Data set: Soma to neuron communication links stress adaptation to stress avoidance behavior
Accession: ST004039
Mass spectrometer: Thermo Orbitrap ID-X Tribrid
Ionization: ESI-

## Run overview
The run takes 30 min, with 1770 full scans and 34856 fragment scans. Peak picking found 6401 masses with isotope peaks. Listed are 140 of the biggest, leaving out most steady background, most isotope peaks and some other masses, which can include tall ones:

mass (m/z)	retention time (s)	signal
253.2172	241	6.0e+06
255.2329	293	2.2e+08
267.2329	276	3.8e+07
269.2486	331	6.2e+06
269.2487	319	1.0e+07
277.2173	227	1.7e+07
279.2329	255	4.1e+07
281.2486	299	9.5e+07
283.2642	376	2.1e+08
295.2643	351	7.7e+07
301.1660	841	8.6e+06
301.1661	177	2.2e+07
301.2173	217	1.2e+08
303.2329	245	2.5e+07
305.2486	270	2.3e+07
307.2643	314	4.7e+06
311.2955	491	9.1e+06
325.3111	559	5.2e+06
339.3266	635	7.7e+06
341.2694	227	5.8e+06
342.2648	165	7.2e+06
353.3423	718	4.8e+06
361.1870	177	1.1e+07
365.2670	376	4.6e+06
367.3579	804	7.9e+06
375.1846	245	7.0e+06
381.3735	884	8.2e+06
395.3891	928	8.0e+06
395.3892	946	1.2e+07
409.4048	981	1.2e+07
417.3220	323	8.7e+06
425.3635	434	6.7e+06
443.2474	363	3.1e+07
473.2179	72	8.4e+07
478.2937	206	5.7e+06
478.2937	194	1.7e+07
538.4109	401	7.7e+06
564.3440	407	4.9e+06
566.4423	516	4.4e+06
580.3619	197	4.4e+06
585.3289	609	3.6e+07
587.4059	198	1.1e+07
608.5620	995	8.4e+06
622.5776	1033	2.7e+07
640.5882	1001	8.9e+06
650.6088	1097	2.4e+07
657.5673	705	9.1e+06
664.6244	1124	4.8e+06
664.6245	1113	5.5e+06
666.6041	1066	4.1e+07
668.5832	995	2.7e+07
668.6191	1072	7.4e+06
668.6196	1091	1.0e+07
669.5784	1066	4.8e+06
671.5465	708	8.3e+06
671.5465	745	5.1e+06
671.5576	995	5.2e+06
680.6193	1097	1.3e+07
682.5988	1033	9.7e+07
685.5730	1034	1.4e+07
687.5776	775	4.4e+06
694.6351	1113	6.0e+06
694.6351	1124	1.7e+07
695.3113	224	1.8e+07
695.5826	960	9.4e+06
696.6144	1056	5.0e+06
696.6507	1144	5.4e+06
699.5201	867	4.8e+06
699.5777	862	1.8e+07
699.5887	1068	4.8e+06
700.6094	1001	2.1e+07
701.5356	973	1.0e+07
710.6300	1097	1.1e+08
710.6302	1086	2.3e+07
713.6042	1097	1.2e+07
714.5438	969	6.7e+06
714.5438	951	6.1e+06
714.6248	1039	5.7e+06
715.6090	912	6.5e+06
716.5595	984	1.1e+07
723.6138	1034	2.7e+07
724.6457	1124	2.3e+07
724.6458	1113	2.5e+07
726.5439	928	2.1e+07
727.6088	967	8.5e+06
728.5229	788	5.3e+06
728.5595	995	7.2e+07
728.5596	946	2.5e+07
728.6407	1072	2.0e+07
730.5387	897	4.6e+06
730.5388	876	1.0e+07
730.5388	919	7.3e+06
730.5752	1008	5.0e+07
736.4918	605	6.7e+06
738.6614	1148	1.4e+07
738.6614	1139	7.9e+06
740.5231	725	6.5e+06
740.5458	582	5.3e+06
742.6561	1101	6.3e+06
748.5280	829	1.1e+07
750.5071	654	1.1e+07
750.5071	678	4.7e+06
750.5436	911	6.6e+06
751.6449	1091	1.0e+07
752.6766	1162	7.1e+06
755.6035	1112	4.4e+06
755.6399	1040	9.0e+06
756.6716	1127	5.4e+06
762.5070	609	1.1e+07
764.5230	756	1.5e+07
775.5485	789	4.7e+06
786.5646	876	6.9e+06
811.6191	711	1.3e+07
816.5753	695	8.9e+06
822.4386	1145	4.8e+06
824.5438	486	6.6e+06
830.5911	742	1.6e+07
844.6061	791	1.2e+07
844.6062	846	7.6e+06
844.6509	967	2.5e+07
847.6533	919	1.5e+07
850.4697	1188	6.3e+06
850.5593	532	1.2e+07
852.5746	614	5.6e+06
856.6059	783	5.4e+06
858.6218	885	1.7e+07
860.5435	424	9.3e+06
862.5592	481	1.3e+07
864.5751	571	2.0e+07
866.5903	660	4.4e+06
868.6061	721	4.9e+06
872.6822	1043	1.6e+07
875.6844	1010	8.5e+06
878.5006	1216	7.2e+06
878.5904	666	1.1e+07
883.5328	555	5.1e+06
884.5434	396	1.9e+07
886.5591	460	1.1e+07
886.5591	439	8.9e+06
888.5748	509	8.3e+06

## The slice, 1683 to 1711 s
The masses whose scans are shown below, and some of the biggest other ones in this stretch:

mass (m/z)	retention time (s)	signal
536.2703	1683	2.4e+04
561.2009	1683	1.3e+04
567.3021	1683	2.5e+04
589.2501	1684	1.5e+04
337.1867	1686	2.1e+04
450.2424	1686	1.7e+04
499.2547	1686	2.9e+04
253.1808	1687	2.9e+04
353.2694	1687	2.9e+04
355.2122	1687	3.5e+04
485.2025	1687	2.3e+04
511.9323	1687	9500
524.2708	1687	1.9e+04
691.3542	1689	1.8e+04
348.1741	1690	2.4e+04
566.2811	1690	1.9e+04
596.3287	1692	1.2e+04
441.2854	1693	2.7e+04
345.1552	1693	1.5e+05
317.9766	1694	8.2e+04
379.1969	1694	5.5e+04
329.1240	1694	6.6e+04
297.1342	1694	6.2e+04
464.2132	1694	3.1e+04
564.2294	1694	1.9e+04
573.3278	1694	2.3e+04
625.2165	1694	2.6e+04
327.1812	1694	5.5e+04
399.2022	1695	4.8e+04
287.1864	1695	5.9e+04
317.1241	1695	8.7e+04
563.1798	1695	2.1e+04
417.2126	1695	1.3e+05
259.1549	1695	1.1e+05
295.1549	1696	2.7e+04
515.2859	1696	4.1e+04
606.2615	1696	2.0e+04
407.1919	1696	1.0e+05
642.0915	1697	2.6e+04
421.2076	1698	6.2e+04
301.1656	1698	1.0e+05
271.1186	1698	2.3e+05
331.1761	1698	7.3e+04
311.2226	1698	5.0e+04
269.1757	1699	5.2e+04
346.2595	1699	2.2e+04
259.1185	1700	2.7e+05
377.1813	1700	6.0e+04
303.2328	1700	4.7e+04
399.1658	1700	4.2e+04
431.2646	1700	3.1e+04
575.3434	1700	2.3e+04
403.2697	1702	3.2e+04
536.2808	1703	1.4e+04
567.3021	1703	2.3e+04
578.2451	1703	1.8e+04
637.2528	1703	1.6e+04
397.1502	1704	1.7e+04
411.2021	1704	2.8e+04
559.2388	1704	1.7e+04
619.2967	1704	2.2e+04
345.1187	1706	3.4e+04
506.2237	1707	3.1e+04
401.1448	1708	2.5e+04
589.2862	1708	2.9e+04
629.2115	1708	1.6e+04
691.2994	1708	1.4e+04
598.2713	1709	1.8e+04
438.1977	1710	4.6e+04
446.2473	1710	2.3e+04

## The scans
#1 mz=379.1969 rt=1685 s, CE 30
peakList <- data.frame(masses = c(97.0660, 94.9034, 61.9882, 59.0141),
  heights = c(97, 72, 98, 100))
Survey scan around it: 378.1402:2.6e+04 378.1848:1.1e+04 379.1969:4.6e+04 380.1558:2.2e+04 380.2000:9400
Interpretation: Tentative composition C17H31O9-. A better scan would help confirm this.
Assigned peaks: 59.0141: C2H3O2-; 97.0660: C6H9O-

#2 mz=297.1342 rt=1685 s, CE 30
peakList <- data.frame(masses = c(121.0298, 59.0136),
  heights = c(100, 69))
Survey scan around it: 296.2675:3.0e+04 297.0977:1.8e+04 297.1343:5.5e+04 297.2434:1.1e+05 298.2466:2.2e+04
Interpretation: Tentative composition C15H21O6-. A better scan would help confirm this. The spectrum may be mixed.
Assigned peaks: 59.0136: C2H3O2-; 121.0298: C7H5O2-

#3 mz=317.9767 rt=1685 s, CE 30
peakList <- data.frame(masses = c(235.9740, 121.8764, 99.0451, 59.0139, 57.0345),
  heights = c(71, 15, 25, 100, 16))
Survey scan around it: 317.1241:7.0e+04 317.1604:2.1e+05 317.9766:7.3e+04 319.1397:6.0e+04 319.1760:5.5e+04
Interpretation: Not annotated. The spectrum may be mixed.

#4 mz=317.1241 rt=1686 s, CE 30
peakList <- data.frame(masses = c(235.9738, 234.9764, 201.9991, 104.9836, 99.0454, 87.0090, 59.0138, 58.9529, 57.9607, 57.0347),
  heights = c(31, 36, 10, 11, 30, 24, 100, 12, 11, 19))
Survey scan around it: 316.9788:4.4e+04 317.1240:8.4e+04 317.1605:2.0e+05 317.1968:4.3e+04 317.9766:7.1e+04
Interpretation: Tentative composition C14H21O8-. Another ion of the same compound would help confirm this. The spectrum may be mixed.
Assigned peaks: 57.0347: C3H5O-; 59.0138: C2H3O2-; 87.0090: C3H3O3-; 99.0454: C5H7O2-; 104.9836: C2HO5-

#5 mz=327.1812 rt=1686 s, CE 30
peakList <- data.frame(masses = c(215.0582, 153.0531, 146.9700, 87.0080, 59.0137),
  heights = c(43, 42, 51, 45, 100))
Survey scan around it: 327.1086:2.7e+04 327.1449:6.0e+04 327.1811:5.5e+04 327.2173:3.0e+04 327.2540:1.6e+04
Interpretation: Tentative composition C17H27O6-. The spectrum may be mixed.
Assigned peaks: 59.0137: C2H3O2-; 87.0080: C3H3O3-

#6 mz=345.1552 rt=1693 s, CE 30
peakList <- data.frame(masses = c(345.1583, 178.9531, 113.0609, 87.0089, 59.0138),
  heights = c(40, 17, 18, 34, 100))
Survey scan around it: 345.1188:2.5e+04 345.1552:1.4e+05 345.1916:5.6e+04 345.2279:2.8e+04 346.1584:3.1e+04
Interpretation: The ion is C16H25O8-.
Assigned peaks: 59.0138: C2H3O2-; 87.0089: C3H3O3-; 113.0609: C6H9O2-; 345.1583: precursor

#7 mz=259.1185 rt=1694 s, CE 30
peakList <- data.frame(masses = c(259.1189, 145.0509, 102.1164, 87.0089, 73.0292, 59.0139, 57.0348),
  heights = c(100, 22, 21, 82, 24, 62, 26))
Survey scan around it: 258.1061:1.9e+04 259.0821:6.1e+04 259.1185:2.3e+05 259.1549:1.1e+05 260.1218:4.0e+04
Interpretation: The ion is C12H19O6-.
Assigned peaks: 57.0348: C3H5O-; 59.0139: C2H3O2-; 73.0292: C3H5O2-; 87.0089: C3H3O3-; 145.0509: C6H9O4-; 259.1189: precursor

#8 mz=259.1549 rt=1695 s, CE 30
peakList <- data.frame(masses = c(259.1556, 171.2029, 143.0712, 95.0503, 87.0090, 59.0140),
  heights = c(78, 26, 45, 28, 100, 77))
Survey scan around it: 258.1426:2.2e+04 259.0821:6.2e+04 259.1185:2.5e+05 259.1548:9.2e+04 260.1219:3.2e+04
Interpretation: The ion is C13H23O5-.
Assigned peaks: 59.0140: C2H3O2-; 87.0090: C3H3O3-; 95.0503: C6H7O-; 143.0712: C7H11O3-; 259.1556: precursor

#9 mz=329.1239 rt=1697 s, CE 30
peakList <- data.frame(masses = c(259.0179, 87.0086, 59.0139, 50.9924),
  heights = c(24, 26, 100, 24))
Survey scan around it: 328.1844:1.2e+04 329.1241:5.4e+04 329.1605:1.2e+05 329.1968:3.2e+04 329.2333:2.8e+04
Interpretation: The ion is C15H21O8-.
Assigned peaks: 59.0139: C2H3O2-; 87.0086: C3H3O3-

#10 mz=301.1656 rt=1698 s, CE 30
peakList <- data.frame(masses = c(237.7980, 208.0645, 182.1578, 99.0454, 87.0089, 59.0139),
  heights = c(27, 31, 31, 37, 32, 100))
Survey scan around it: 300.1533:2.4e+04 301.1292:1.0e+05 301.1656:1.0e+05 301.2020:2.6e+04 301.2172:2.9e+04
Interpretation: The ion is C15H25O6-.
Assigned peaks: 59.0139: C2H3O2-; 87.0089: C3H3O3-; 99.0454: C5H7O2-

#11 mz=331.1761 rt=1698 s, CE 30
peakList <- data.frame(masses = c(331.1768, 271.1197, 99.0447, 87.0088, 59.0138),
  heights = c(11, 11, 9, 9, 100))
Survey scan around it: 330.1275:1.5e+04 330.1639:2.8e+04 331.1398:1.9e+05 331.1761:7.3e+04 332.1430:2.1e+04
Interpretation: The ion is C16H27O7-.
Assigned peaks: 59.0138: C2H3O2-; 87.0088: C3H3O3-; 99.0447: C5H7O2-; 271.1197: C13H19O6- (loss of C3H8O); 331.1768: precursor

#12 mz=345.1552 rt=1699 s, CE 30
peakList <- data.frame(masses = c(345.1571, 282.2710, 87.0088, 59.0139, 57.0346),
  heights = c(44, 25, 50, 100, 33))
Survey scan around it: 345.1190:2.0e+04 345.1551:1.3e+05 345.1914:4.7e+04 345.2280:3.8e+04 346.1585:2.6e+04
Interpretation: The ion is C16H25O8-.
Assigned peaks: 57.0346: C3H5O-; 59.0139: C2H3O2-; 87.0088: C3H3O3-; 345.1571: precursor

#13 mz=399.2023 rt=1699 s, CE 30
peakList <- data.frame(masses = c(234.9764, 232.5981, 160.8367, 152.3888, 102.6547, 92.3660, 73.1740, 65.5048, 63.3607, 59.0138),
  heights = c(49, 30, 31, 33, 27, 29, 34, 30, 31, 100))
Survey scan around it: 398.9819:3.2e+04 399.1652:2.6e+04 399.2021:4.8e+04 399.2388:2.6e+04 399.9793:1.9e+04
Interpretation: Tentative composition C20H31O8-. A better scan would help confirm this. Much of the strong signal is not assigned to this ion. The spectrum may be mixed.

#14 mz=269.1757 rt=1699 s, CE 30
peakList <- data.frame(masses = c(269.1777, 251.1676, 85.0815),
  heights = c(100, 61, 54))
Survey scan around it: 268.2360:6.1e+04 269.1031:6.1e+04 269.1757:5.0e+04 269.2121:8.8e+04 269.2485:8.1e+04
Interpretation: Tentative composition C15H25O4-. A better scan would help confirm this. The spectrum may be mixed.

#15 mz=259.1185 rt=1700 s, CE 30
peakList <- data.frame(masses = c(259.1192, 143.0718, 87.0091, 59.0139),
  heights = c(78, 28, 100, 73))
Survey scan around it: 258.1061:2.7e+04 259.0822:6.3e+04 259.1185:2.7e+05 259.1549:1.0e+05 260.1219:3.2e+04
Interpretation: The ion is C12H19O6-.
Assigned peaks: 59.0139: C2H3O2-; 87.0091: C3H3O3-; 143.0718: C7H11O3-; 259.1192: precursor

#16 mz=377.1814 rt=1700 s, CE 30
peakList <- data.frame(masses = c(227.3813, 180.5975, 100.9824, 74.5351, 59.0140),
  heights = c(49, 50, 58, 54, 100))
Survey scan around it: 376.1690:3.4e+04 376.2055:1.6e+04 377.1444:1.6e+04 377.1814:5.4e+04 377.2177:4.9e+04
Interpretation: Tentative composition C17H29O9-. A better scan would help confirm this. Much of the strong signal is not assigned to this ion. The spectrum may be mixed.

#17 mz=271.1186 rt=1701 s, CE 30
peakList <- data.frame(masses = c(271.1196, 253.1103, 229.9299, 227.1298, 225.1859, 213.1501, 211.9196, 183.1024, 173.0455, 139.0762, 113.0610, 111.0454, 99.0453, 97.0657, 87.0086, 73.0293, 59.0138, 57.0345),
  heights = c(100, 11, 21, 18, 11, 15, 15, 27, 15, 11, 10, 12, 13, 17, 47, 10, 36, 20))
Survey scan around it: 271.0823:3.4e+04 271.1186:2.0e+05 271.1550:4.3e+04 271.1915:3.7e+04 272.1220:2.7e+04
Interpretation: The ion is C13H19O6-.
Assigned peaks: 57.0345: C3H5O-; 59.0138: C2H3O2-; 73.0293: C3H5O2-; 87.0086: C3H3O3-; 97.0657: C6H9O-; 99.0453: C5H7O2-; 111.0454: C6H7O2-; 113.0610: C6H9O2-; 139.0762: C8H11O2-; 173.0455: C7H9O5- (loss of C6H10O); 183.1024: C10H15O3- (loss of C3H4O3); 227.1298: C12H19O4- (loss of CO2); 271.1196: precursor

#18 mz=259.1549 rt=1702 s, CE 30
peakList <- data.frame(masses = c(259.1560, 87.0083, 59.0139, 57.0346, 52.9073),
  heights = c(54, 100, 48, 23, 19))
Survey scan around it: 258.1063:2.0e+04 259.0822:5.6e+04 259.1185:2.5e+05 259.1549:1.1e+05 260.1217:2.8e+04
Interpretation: The ion is C13H23O5-.
Assigned peaks: 57.0346: C3H5O-; 59.0139: C2H3O2-; 87.0083: C3H3O3-; 259.1560: precursor

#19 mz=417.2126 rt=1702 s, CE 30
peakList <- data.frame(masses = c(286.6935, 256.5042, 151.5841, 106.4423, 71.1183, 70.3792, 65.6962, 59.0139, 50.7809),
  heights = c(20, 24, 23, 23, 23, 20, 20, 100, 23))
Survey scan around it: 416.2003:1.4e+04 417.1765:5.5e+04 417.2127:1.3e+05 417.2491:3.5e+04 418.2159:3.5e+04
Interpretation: The ion is C20H33O9-. A better scan would help confirm this. Much of the strong signal is not assigned to this ion.

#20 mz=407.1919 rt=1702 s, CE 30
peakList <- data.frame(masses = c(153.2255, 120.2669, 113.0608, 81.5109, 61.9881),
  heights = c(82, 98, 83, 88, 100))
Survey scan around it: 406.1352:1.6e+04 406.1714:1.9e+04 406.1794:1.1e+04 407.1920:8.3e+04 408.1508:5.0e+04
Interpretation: Tentative composition C18H31O10-. A better scan would help confirm this. Much of the strong signal is not assigned to this ion.

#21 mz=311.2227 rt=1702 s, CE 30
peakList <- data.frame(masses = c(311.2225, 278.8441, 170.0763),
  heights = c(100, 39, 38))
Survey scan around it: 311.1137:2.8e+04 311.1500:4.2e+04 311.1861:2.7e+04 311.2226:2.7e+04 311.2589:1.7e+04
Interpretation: Tentative composition C18H31O4-. A better scan would help confirm this. The spectrum may be mixed.

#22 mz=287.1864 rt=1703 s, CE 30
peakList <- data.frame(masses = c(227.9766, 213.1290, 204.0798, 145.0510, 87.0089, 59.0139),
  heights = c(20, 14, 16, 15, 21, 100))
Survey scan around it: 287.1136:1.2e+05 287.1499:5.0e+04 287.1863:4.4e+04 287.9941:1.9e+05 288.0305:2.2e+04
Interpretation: The ion is C15H27O5-. A better scan would help confirm this. The spectrum may be mixed.
Assigned peaks: 59.0139: C2H3O2-; 87.0089: C3H3O3-; 145.0510: C6H9O4-

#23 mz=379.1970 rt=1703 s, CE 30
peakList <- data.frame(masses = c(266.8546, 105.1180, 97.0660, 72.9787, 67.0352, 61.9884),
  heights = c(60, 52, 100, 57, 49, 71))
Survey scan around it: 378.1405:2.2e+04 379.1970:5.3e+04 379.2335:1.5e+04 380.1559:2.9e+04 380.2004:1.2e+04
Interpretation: The ion is C17H31O9-. Another ion of the same compound would help confirm this. Much of the strong signal is not assigned to this ion.

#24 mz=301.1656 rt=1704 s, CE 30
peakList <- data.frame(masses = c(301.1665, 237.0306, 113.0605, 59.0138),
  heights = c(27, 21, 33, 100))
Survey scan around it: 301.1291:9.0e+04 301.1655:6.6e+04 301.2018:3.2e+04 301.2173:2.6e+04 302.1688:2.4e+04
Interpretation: The ion is C15H25O6-.
Assigned peaks: 59.0138: C2H3O2-; 113.0605: C6H9O2-; 301.1665: precursor

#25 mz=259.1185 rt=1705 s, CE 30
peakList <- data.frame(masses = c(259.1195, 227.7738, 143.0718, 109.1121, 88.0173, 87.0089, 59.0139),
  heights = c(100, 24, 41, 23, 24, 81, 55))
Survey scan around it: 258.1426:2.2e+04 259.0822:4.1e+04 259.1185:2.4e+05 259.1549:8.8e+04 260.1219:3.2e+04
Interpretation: The ion is C12H19O6-.
Assigned peaks: 59.0139: C2H3O2-; 87.0089: C3H3O3-; 143.0718: C7H11O3-; 259.1195: precursor

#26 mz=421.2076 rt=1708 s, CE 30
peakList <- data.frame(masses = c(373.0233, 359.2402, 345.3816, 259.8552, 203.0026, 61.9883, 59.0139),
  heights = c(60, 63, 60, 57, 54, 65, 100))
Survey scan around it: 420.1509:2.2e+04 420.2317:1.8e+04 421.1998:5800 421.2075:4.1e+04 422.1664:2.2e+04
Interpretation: Tentative composition C19H33O10-. A better scan would help confirm this. Much of the strong signal is not assigned to this ion.

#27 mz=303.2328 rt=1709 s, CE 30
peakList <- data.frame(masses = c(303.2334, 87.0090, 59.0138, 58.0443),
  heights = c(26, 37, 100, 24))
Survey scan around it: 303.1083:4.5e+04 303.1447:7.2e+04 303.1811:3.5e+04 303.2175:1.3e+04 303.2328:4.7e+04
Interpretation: Tentative composition C20H31O2-. A better scan would help confirm this. The spectrum may be mixed.
Assigned peaks: 59.0138: C2H3O2-; 303.2334: precursor

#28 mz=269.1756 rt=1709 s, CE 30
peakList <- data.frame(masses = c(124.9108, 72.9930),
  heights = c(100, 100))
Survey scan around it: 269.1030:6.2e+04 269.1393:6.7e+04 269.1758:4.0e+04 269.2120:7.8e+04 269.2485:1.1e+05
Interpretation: Tentative composition C15H25O4-. A better scan would help confirm this. The spectrum may be mixed.
Assigned peaks: 72.9930: C2HO3-

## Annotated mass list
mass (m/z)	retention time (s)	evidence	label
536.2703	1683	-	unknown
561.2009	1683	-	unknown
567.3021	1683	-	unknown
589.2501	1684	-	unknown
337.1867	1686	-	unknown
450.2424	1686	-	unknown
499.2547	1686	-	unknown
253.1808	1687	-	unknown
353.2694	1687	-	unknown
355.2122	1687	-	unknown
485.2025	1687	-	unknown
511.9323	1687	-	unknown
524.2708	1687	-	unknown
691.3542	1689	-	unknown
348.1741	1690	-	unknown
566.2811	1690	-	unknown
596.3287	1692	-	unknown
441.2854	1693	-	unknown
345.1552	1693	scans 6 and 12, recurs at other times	C16H25O8- (perhaps background, or a peak's tail)
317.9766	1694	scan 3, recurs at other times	unknown (perhaps background, or a peak's tail)
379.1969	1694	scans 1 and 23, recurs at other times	tentatively C17H31O9- (perhaps background, or a peak's tail)
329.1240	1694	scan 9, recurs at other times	C15H21O8- (perhaps background, or a peak's tail)
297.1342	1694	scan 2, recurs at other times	tentatively C15H21O6- (the spectrum may be mixed) (perhaps background, or a peak's tail)
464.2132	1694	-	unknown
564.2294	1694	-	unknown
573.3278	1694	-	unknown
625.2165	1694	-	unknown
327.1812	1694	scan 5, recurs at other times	tentatively C17H27O6- (the spectrum may be mixed) (perhaps background, or a peak's tail)
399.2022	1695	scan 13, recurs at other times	tentatively C20H31O8- (the spectrum may be mixed) (perhaps background, or a peak's tail)
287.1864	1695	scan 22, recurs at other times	probably C15H27O5- (the spectrum may be mixed) (perhaps background, or a peak's tail)
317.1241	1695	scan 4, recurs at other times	tentatively C14H21O8- (the spectrum may be mixed) (perhaps background, or a peak's tail)
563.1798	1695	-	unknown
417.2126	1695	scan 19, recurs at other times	probably C20H33O9- (the spectrum may be mixed) (perhaps background, or a peak's tail)
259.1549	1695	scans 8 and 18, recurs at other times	C13H23O5- (perhaps background, or a peak's tail)
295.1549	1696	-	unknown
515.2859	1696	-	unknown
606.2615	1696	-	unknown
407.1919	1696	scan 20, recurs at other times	tentatively C18H31O10- (the spectrum may be mixed) (perhaps background, or a peak's tail)
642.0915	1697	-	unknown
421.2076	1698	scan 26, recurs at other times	tentatively C19H33O10- (the spectrum may be mixed) (perhaps background, or a peak's tail)
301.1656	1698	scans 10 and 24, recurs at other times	C15H25O6- (perhaps background, or a peak's tail)
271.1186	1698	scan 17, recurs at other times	C13H19O6- (perhaps background, or a peak's tail)
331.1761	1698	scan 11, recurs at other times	C16H27O7- (perhaps background, or a peak's tail)
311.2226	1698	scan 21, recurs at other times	tentatively C18H31O4- (the spectrum may be mixed) (perhaps background, or a peak's tail)
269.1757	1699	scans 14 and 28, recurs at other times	tentatively C15H25O4- (the spectrum may be mixed) (perhaps background, or a peak's tail)
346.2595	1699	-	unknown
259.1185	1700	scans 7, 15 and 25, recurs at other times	C12H19O6- (perhaps background, or a peak's tail)
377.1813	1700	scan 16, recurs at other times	tentatively C17H29O9- (the spectrum may be mixed) (perhaps background, or a peak's tail)
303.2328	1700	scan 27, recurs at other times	tentatively C20H31O2- (the spectrum may be mixed) (perhaps background, or a peak's tail)
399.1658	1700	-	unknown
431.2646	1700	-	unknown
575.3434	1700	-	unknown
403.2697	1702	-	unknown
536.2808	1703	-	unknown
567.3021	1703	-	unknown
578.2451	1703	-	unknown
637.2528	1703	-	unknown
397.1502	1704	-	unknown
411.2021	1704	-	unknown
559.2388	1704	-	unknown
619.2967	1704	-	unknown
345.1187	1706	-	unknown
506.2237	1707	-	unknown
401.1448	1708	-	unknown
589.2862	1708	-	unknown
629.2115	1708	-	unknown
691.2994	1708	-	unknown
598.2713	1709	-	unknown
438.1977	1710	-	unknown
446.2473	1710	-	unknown